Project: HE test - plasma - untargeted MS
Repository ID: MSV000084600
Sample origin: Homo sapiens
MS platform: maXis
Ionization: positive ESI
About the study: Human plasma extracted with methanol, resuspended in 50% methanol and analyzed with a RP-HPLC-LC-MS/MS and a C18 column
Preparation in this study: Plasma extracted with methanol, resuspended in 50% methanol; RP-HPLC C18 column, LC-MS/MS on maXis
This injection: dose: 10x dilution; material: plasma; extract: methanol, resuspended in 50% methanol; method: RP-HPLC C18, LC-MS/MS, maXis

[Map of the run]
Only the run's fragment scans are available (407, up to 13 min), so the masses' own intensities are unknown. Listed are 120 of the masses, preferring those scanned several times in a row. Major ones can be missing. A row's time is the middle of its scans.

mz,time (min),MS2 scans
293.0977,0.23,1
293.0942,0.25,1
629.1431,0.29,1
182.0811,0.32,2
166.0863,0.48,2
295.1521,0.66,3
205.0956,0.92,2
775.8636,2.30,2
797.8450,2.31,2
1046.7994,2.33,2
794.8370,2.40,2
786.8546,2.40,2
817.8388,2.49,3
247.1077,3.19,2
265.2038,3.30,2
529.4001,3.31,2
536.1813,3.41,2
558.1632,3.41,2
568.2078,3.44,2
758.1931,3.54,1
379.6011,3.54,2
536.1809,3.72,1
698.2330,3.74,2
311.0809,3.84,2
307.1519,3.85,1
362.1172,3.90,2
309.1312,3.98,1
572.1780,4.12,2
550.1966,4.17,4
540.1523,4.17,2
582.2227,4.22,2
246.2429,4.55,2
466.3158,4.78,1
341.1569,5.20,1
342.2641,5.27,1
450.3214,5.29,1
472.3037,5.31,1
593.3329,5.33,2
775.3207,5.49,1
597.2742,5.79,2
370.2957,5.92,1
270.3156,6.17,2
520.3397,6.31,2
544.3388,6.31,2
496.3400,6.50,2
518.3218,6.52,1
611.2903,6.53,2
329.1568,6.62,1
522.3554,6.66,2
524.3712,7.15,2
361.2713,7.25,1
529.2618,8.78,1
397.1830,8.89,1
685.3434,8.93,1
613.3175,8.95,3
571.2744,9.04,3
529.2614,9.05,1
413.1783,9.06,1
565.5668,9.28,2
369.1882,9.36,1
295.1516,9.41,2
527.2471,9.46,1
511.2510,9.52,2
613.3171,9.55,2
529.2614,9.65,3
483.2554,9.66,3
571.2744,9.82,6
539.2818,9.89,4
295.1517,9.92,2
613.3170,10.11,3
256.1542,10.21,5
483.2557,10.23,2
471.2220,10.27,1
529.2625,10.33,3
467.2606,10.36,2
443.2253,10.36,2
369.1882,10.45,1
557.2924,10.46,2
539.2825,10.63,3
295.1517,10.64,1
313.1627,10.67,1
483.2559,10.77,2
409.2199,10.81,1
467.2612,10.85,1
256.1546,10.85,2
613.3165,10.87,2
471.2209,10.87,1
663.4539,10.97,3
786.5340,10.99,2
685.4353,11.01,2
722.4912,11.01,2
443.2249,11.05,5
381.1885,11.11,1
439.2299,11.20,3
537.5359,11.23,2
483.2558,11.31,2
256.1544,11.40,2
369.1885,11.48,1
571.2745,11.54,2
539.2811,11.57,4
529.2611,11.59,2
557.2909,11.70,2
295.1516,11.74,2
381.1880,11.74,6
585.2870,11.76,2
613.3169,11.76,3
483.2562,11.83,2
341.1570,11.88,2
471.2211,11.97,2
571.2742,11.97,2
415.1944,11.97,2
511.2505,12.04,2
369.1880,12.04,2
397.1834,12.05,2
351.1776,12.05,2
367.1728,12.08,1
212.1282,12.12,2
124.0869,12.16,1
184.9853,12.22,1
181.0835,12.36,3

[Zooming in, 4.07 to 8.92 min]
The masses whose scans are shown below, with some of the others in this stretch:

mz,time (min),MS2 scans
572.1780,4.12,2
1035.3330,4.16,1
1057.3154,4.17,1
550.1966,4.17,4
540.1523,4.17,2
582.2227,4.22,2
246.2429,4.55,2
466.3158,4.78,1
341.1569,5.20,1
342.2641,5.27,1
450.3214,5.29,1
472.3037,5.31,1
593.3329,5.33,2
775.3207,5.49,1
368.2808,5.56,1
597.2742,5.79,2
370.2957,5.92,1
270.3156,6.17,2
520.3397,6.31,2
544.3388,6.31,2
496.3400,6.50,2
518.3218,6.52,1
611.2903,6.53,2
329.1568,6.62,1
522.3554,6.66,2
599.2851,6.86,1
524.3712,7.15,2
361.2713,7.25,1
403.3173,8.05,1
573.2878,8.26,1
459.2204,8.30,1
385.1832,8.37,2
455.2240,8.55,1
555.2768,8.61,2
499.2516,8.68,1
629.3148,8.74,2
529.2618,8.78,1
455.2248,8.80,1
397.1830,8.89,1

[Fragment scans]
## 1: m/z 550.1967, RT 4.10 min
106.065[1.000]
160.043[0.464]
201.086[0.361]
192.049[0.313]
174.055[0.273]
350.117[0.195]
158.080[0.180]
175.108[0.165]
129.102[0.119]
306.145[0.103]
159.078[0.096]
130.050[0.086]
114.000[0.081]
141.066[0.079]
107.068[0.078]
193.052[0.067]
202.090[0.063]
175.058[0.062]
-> Likely formula C24H31N5O8S ([M+H]+, ion C24H32N5O8S+).
Fragment ions:
m/z 106.065 C7H8N+
m/z 114.000 C4H4NOS+
m/z 129.102 C6H13N2O+
m/z 130.050 C5H8NO3+
m/z 141.066 C6H9N2O2+
m/z 158.080 C7H12NO3+
m/z 160.043 C6H10NO2S+
m/z 174.055 C10H8NO2+
m/z 175.108 C7H15N2O3+
m/z 201.086 C8H13N2O4+
m/z 306.145 C15H20N3O4+
m/z 350.117 C16H20N3O4S+

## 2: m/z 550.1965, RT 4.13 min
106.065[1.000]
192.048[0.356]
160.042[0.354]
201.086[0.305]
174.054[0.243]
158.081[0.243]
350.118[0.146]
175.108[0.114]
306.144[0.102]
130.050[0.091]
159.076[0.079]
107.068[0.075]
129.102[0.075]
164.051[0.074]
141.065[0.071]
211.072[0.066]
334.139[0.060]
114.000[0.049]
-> Likely formula C24H31N5O8S ([M+H]+, ion C24H32N5O8S+).
Fragment ions:
m/z 106.065 C7H8N+
m/z 114.000 C4H4NOS+
m/z 129.102 C6H13N2O+
m/z 130.050 C5H8NO3+
m/z 141.065 C6H9N2O2+
m/z 158.081 C7H12NO3+
m/z 159.076 C6H11N2O3+
m/z 160.042 C6H10NO2S+
m/z 174.054 C10H8NO2+
m/z 175.108 C7H15N2O3+
m/z 192.048 C10H10NOS+
m/z 201.086 C8H13N2O4+

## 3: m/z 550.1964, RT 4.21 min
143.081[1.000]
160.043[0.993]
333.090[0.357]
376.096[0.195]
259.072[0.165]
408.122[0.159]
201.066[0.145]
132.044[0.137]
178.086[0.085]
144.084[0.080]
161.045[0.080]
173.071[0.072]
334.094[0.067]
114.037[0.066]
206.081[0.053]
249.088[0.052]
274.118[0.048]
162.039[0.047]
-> Tentatively CCN1CCN(C(=O)NC(C(=O)NC(C(=O)OC)C2NC(C(=O)O)C(C)(C)S2)c2ccccc2)C(=O)C1=O or a related isomer (C24H31N5O8S, [M+H]+). Class: Carboxylic acids and derivatives.
Fragment ions:
m/z 114.037 C5H8NS+
m/z 132.044 C8H6NO+
m/z 143.081 C6H11N2O2+
m/z 160.043 C6H10NO2S+
m/z 162.039 C5H8NO5+
m/z 173.071 C10H9N2O+
m/z 178.086 C10H12NO2+
m/z 206.081 C11H12NO3+
m/z 249.088 C12H13N2O4+
m/z 333.090 C16H17N2O4S+
m/z 376.096 C17H18N3O5S+
m/z 408.122 C18H22N3O6S+

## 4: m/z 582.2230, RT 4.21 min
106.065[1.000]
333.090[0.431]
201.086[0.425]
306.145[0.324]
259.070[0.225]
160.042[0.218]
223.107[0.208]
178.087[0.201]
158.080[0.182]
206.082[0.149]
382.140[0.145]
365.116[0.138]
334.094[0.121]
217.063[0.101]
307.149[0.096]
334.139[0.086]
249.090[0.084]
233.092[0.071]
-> Tentative composition C25H36N5O9S+.
Fragment ions:
m/z 106.065 C7H8N+
m/z 160.042 C6H10NO2S+
m/z 178.087 C10H12NO2+
m/z 201.086 C8H13N2O4+
m/z 206.082 C11H12NO3+
m/z 223.107 C11H15N2O3+
m/z 233.092 C12H13N2O3+
m/z 306.145 C15H20N3O4+
m/z 333.090 C16H17N2O4S+
m/z 365.116 C17H21N2O5S+

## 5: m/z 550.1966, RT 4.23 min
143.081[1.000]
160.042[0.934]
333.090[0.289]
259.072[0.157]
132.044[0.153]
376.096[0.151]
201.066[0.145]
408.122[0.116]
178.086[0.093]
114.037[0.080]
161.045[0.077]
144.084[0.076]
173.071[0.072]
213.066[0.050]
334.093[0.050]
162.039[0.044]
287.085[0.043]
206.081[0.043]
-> Tentatively CCN1CCN(C(=O)NC(C(=O)NC(C(=O)OC)C2NC(C(=O)O)C(C)(C)S2)c2ccccc2)C(=O)C1=O or a related isomer (C24H31N5O8S, [M+H]+). Class: Carboxylic acids and derivatives.
Fragment ions:
m/z 114.037 C5H8NS+
m/z 132.044 C8H6NO+
m/z 143.081 C6H11N2O2+
m/z 160.042 C6H10NO2S+
m/z 162.039 C5H8NO5+
m/z 173.071 C10H9N2O+
m/z 178.086 C10H12NO2+
m/z 206.081 C11H12NO3+
m/z 213.066 C12H9N2O2+
m/z 333.090 C16H17N2O4S+
m/z 376.096 C17H18N3O5S+
m/z 408.122 C18H22N3O6S+

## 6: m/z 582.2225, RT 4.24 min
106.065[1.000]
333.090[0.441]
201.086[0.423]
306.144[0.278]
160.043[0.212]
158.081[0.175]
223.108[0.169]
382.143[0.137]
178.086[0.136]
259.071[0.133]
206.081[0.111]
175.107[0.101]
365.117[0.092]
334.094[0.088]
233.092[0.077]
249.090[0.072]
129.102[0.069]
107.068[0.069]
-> Tentative composition C25H36N5O9S+.
Fragment ions:
m/z 106.065 C7H8N+
m/z 129.102 C6H13N2O+
m/z 158.081 C7H12NO3+
m/z 160.043 C6H10NO2S+
m/z 175.107 C7H15N2O3+
m/z 178.086 C10H12NO2+
m/z 201.086 C8H13N2O4+
m/z 206.081 C11H12NO3+
m/z 223.108 C11H15N2O3+
m/z 233.092 C12H13N2O3+
m/z 306.144 C15H20N3O4+
m/z 333.090 C16H17N2O4S+
m/z 365.117 C17H21N2O5S+
m/z 382.143 C17H24N3O5S+

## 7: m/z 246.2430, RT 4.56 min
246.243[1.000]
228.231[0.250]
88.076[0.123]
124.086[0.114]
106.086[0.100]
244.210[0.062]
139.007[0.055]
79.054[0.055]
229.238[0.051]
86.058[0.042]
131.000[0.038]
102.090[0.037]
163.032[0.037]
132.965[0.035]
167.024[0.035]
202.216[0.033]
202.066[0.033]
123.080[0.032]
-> The ion is C14H32NO2+. A better scan would help confirm this.

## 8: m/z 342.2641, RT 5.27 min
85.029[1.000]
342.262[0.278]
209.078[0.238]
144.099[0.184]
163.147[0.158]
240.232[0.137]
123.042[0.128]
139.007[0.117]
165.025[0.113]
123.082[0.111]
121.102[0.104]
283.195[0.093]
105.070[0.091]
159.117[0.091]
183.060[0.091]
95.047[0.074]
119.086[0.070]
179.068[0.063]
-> Tentative composition C19H36NO4+. Class: Fatty Acyls.
Fragment ions:
m/z 85.029 C4H5O2+
m/z 105.070 C8H9+
m/z 119.086 C9H11+
m/z 159.117 C12H15+
m/z 163.147 C12H19+
m/z 240.232 C15H30NO+
m/z 342.262 C19H36NO4+ (precursor)

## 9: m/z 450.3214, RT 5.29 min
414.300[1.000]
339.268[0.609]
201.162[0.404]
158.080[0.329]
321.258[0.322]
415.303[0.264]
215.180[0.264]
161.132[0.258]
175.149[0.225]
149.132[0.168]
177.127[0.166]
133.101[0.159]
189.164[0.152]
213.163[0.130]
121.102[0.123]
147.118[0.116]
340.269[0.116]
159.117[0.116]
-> Likely Glycoursodeoxycholic acid, CC(CCC(=O)NCC(=O)O)C1CCC2C3C(O)CC4CC(O)CCC4(C)C3CCC12C (C26H43NO5, [M+H]+). Class: Steroids and steroid derivatives.
Structure candidates for C26H43NO5 [M+H]+, most likely first:
Glycoursodeoxycholic acid, CC(CCC(=O)NCC(=O)O)C1CCC2C3C(O)CC4CC(O)CCC4(C)C3CCC12C (73%)
glycodeoxycholic acid, CC(CCC(=O)NCC(=O)O)C1CCC2C3CCC4CC(O)CCC4(C)C3CC(O)C12C (3%)
not listed (24%)
Fragment ions:
m/z 121.102 C9H13+
m/z 133.101 C10H13+
m/z 149.132 C11H17+
m/z 158.080 C7H12NO3+ (*C(C)CCC(=O)NCC(=O)O)
m/z 159.117 C12H15+
m/z 161.132 C12H17+
m/z 175.149 C13H19+
m/z 177.127 C12H17O+
m/z 189.164 C14H21+
m/z 213.163 C16H21+
m/z 321.258 C24H33+
m/z 339.268 C24H35O+
m/z 414.300 C26H40NO3+ (2 H2O lost)

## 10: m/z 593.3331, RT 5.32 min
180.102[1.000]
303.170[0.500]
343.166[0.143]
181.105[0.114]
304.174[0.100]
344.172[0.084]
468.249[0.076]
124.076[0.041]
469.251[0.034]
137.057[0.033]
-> [M+H]+ of C33H44N4O6; best candidate, uncertain: Urobilinogen, CCC1=C(C)C(Cc2[nH]c(Cc3[nH]c(CC4NC(=O)C(C)=C4CC)c(C)c3CCC(=O)O)c(CCC(=O)O)c2C)NC1=O.
Structure candidates for C33H44N4O6 [M+H]+, most likely first:
Urobilinogen, CCC1=C(C)C(Cc2[nH]c(Cc3[nH]c(CC4NC(=O)C(C)=C4CC)c(C)c3CCC(=O)O)c(CCC(=O)O)c2C)NC1=O (64%)
CCC1=C(C)C(Cc2[nH]c(Cc3[nH]c(CC4NC(=O)C(CC)=C4C)c(C)c3CCC(=O)O)c(CCC(=O)O)c2C)NC1=O (6%)
not listed (30%)
Fragment ions:
m/z 124.076 C7H10NO+
m/z 180.102 C10H14NO2+
m/z 303.170 C17H23N2O3+
m/z 343.166 C19H23N2O4+
m/z 468.249 C26H34N3O5+

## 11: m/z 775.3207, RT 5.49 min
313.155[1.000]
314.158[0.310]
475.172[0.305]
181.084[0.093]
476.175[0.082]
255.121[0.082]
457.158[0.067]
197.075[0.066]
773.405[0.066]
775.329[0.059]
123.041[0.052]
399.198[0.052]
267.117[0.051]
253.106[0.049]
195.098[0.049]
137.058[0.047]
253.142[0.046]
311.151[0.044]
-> Tentative composition C40H47N4O12+. A better scan would help confirm this.

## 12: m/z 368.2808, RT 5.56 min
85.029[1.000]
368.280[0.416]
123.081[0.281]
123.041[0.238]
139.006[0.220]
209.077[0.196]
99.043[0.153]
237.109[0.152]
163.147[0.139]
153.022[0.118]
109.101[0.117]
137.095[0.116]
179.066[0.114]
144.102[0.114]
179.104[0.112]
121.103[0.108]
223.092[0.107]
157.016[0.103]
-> Tentative composition C21H38NO4+. Class: Fatty Acyls. A better scan would help confirm this.
Fragment ions:
m/z 85.029 C4H5O2+
m/z 109.101 C8H13+
m/z 144.102 C7H14NO2+
m/z 163.147 C12H19+
m/z 368.280 C21H38NO4+ (precursor)

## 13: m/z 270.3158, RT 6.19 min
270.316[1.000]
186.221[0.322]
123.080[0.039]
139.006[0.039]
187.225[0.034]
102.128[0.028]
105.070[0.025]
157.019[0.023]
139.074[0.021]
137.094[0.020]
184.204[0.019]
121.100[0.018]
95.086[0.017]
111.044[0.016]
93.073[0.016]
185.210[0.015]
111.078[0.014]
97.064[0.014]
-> The ion is C18H40N+. Class: Organonitrogen compounds. A better scan would help confirm this.
Fragment ions:
m/z 102.128 C6H16N+
m/z 186.221 C12H28N+ (C6H12 lost)
m/z 270.316 C18H40N+ (precursor)

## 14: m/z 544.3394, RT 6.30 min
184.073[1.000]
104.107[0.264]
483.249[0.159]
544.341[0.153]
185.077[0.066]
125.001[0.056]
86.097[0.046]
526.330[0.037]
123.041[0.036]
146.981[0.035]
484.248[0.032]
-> Probably LPC 20:4, C28H50NO7P, as [M+H]+.
Fragment ions:
m/z 86.097 C5H12N+
m/z 104.107 C5H14NO+
m/z 184.073 C5H15NO4P+
m/z 544.341 C28H51NO7P+ (precursor)

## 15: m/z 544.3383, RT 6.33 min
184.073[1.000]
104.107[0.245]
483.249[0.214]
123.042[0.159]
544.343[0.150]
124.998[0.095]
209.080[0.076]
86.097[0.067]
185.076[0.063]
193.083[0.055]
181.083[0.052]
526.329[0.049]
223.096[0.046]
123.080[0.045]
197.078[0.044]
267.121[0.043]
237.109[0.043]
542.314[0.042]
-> Tentatively the lipid LPC 20:4 (C28H50NO7P, [M+H]+). A better scan would help confirm this.
Fragment ions:
m/z 86.097 C5H12N+
m/z 104.107 C5H14NO+
m/z 184.073 C5H15NO4P+
m/z 526.329 C28H49NO6P+ (H2O lost)
m/z 544.343 C28H51NO7P+ (precursor)

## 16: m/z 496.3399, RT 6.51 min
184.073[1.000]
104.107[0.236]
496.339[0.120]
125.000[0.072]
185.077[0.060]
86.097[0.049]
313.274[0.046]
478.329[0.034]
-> Lipid: LPC 16:0 (C24H50NO7P, [M+H]+).
Fragment ions:
m/z 86.097 C5H12N+
m/z 104.107 C5H14NO+
m/z 125.000 C2H6O4P+
m/z 184.073 C5H15NO4P+
m/z 313.274 C19H37O3+
m/z 496.339 C24H51NO7P+ (precursor)

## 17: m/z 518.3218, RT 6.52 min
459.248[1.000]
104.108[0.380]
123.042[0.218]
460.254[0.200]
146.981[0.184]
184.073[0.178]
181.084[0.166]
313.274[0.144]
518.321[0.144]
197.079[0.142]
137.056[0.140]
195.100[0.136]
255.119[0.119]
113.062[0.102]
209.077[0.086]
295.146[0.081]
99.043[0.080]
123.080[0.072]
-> Comes out with scan 16, and the two masses fit one molecule, C24H50NO7P, as [M+H]+ there and [M+Na]+ here. Probably LPC 16:0, C24H50NO7P, as [M+Na]+.
Fragment ions:
m/z 99.043 C5H7O2+
m/z 104.108 C5H14NO+
m/z 146.981 C2H5NaO4P+
m/z 313.274 C19H37O3+
m/z 459.248 C21H41NaO7P+ (C3H9N lost)
m/z 518.321 C24H50NNaO7P+ (precursor)

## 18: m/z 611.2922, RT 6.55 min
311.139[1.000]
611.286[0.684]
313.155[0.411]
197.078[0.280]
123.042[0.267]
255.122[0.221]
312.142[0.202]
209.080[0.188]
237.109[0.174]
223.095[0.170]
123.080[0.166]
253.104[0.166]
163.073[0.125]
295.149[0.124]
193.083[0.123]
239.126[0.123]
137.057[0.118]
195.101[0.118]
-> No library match. Formula: undetermined.

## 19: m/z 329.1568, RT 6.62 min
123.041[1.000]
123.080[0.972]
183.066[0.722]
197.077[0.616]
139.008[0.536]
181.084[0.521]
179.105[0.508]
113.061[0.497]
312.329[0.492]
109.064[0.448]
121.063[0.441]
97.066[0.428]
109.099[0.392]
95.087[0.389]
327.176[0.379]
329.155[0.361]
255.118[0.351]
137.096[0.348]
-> Tentative composition C14H26NaO7+. The call may need more than this one scan.

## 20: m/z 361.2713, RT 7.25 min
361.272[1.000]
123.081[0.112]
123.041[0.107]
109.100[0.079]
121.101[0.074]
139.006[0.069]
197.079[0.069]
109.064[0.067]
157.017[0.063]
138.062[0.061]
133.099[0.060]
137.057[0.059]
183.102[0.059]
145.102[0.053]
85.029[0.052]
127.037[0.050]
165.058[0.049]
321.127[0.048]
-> Tentative composition C21H38NaO3+.
Structure candidates for C21H38O3 [M+Na]+, most likely first:
2-methoxyethyl (9Z,12Z)-octadeca-9,12-dienoate, CCCCCC=CCC=CCCCCCCCC(=O)OCCOC (40%)
not listed (60%)
Fragment ions:
m/z 85.029 C4H5O2+
m/z 109.100 C8H13+
m/z 121.101 C9H13+
m/z 127.037 C4H8NaO3+
m/z 183.102 C10H15O3+
m/z 361.272 C21H38NaO3+ (precursor)

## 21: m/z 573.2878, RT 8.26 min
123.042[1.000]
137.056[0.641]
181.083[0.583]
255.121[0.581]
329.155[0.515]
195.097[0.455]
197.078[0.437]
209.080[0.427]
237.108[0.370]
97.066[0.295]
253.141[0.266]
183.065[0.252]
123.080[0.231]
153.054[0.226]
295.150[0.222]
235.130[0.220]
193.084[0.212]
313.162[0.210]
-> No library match. Formula: undetermined.

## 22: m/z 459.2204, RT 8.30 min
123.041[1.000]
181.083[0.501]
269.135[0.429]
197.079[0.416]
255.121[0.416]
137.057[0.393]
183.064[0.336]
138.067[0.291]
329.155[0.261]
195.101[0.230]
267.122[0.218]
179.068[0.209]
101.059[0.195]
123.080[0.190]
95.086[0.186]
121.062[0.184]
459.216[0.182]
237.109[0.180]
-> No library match. Formula: undetermined. Fragments with one fitting formula: 138.067 C6H8N3O+.

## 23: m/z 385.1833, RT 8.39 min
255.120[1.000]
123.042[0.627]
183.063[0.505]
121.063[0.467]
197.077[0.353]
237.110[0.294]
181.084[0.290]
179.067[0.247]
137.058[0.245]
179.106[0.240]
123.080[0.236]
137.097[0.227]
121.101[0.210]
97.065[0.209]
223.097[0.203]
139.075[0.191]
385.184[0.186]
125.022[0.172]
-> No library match. Formula: undetermined.

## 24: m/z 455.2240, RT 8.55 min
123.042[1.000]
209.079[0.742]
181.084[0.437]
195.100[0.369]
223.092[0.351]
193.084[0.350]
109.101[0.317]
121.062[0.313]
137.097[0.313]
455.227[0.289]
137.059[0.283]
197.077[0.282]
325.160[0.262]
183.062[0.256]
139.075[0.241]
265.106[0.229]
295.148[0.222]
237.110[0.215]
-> Tentative composition C21H36NaO9+. A better scan would help confirm this.
Fragment ions:
m/z 109.101 C8H13+
m/z 139.075 C8H11O2+
m/z 455.227 C21H36NaO9+ (precursor)

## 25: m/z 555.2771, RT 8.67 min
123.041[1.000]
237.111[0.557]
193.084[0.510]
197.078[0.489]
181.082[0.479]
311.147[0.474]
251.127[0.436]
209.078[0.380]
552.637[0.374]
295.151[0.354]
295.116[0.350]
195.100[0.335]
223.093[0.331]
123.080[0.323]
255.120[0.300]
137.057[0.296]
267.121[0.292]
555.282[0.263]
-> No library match. Formula: undetermined.

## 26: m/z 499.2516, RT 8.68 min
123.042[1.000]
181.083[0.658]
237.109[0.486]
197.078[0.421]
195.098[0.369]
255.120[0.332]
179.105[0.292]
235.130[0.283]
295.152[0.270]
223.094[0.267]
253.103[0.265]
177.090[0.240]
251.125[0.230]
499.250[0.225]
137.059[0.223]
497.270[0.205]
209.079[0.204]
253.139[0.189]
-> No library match. Formula: undetermined.

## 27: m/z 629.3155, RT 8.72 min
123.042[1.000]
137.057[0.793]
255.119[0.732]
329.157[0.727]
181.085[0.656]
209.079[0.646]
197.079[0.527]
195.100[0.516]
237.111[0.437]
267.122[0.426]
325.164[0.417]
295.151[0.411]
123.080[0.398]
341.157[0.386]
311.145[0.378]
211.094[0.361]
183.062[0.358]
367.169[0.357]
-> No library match. Formula: undetermined.

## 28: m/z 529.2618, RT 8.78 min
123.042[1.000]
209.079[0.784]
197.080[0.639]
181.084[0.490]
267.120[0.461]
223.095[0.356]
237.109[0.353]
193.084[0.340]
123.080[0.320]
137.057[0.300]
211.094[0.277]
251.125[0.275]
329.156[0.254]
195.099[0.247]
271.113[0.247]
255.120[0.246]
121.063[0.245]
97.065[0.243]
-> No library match. Formula: undetermined. Fragments with one fitting formula: 97.065 C6H9O+.

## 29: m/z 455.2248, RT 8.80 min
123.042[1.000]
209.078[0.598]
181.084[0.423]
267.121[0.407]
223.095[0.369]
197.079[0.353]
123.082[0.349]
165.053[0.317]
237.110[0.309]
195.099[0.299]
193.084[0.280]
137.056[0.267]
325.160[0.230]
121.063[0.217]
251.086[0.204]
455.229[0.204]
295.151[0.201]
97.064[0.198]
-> Likely formula C21H36O9 ([M+Na]+, ion C21H36NaO9+). A better scan would help confirm this.
Fragment ions:
m/z 97.064 C6H9O+
m/z 455.229 C21H36NaO9+ (precursor)

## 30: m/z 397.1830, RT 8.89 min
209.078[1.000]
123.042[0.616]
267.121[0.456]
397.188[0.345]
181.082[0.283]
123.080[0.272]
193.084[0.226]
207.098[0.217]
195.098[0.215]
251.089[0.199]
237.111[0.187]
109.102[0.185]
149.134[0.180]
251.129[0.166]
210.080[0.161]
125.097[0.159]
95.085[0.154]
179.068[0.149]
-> Tentative composition C18H30NaO8+.
Fragment ions:
m/z 95.085 C7H11+
m/z 109.102 C8H13+
m/z 207.098 C10H16NaO3+
m/z 251.089 C11H16NaO5+
m/z 397.188 C18H30NaO8+ (precursor)

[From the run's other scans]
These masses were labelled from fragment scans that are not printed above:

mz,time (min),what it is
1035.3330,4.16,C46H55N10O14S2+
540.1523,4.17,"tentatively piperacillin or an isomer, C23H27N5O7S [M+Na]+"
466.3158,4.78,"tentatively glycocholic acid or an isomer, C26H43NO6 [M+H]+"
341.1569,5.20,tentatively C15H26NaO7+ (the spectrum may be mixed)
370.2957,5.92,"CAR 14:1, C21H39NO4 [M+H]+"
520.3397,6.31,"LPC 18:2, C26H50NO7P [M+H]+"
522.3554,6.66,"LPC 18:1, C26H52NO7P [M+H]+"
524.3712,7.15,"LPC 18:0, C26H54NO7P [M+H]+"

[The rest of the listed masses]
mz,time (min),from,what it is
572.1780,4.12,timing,probably [M+Na]+ of the molecule that gives 550.1966 (C24H31N5O8S)
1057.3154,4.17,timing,probably [2M+Na]+ of the molecule that gives 540.1523 (tentatively piperacillin or an isomer)
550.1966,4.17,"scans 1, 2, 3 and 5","tentatively CCN1CCN(C(=O)NC(C(=O)NC(C(=O)OC)C2NC(C(=O)O)C(C)(C)S2)c2ccccc2)C(=O)C1=O or an isomer, C24H31N5O8S [M+H]+"
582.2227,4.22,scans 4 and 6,tentatively C25H36N5O9S+
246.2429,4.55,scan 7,probably C14H32NO2+
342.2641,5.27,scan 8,tentatively C19H36NO4+
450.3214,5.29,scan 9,"likely Glycoursodeoxycholic acid, C26H43NO5 [M+H]+"
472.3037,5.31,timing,probably [M+Na]+ of the molecule that gives 450.3214 (likely Glycoursodeoxycholic acid)
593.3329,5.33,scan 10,"tentatively Urobilinogen, C33H44N4O6 [M+H]+"
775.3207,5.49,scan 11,tentatively C40H47N4O12+
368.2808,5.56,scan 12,tentatively C21H38NO4+
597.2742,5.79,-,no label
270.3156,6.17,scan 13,probably C18H40N+
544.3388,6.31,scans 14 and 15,"likely LPC 20:4, C28H50NO7P [M+H]+"
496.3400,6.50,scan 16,"LPC 16:0, C24H50NO7P [M+H]+"
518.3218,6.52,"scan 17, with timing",probably [M+Na]+ of the molecule that gives 496.3400 (LPC 16:0)
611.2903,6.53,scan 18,no label
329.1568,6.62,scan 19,tentatively C14H26NaO7+
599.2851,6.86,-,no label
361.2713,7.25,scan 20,tentatively C21H38NaO3+
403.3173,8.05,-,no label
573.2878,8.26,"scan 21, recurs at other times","no label (perhaps background, or a peak's tail)"
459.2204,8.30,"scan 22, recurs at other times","no label (perhaps background, or a peak's tail)"
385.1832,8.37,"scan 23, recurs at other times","no label (perhaps background, or a peak's tail)"
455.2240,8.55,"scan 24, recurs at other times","tentatively C21H36NaO9+ (perhaps background, or a peak's tail)"
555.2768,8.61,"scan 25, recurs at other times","no label (perhaps background, or a peak's tail)"
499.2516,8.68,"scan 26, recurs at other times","no label (perhaps background, or a peak's tail)"
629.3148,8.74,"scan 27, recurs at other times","no label (perhaps background, or a peak's tail)"
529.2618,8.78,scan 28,no label
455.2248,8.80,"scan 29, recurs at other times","probably C21H36O9 [M+Na]+ (perhaps background, or a peak's tail)"
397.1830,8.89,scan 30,tentatively C18H30NaO8+

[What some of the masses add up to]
- At 4.17 min, 2 masses probably come from one molecule, tentatively CCN1CCN(C(=O)NC(C(=O)NC(C(=O)OC)C2NC(C(=O)O)C(C)(C)S2)c2ccccc2)C(=O)C1=O or an isomer (C24H31N5O8S): 550.1966 [M+H]+ and 572.1780 [M+Na]+.
- At 4.17 min, 2 masses probably come from one molecule, tentatively piperacillin or an isomer (C23H27N5O7S): 540.1523 [M+Na]+ and 1057.3154 [2M+Na]+.
- At 5.29 min, 2 masses probably come from one molecule, likely Glycoursodeoxycholic acid (C26H43NO5): 450.3214 [M+H]+ and 472.3037 [M+Na]+.
- At 6.50 min, 2 masses probably come from one molecule, LPC 16:0 (C24H50NO7P): 496.3400 [M+H]+ and 518.3218 [M+Na]+.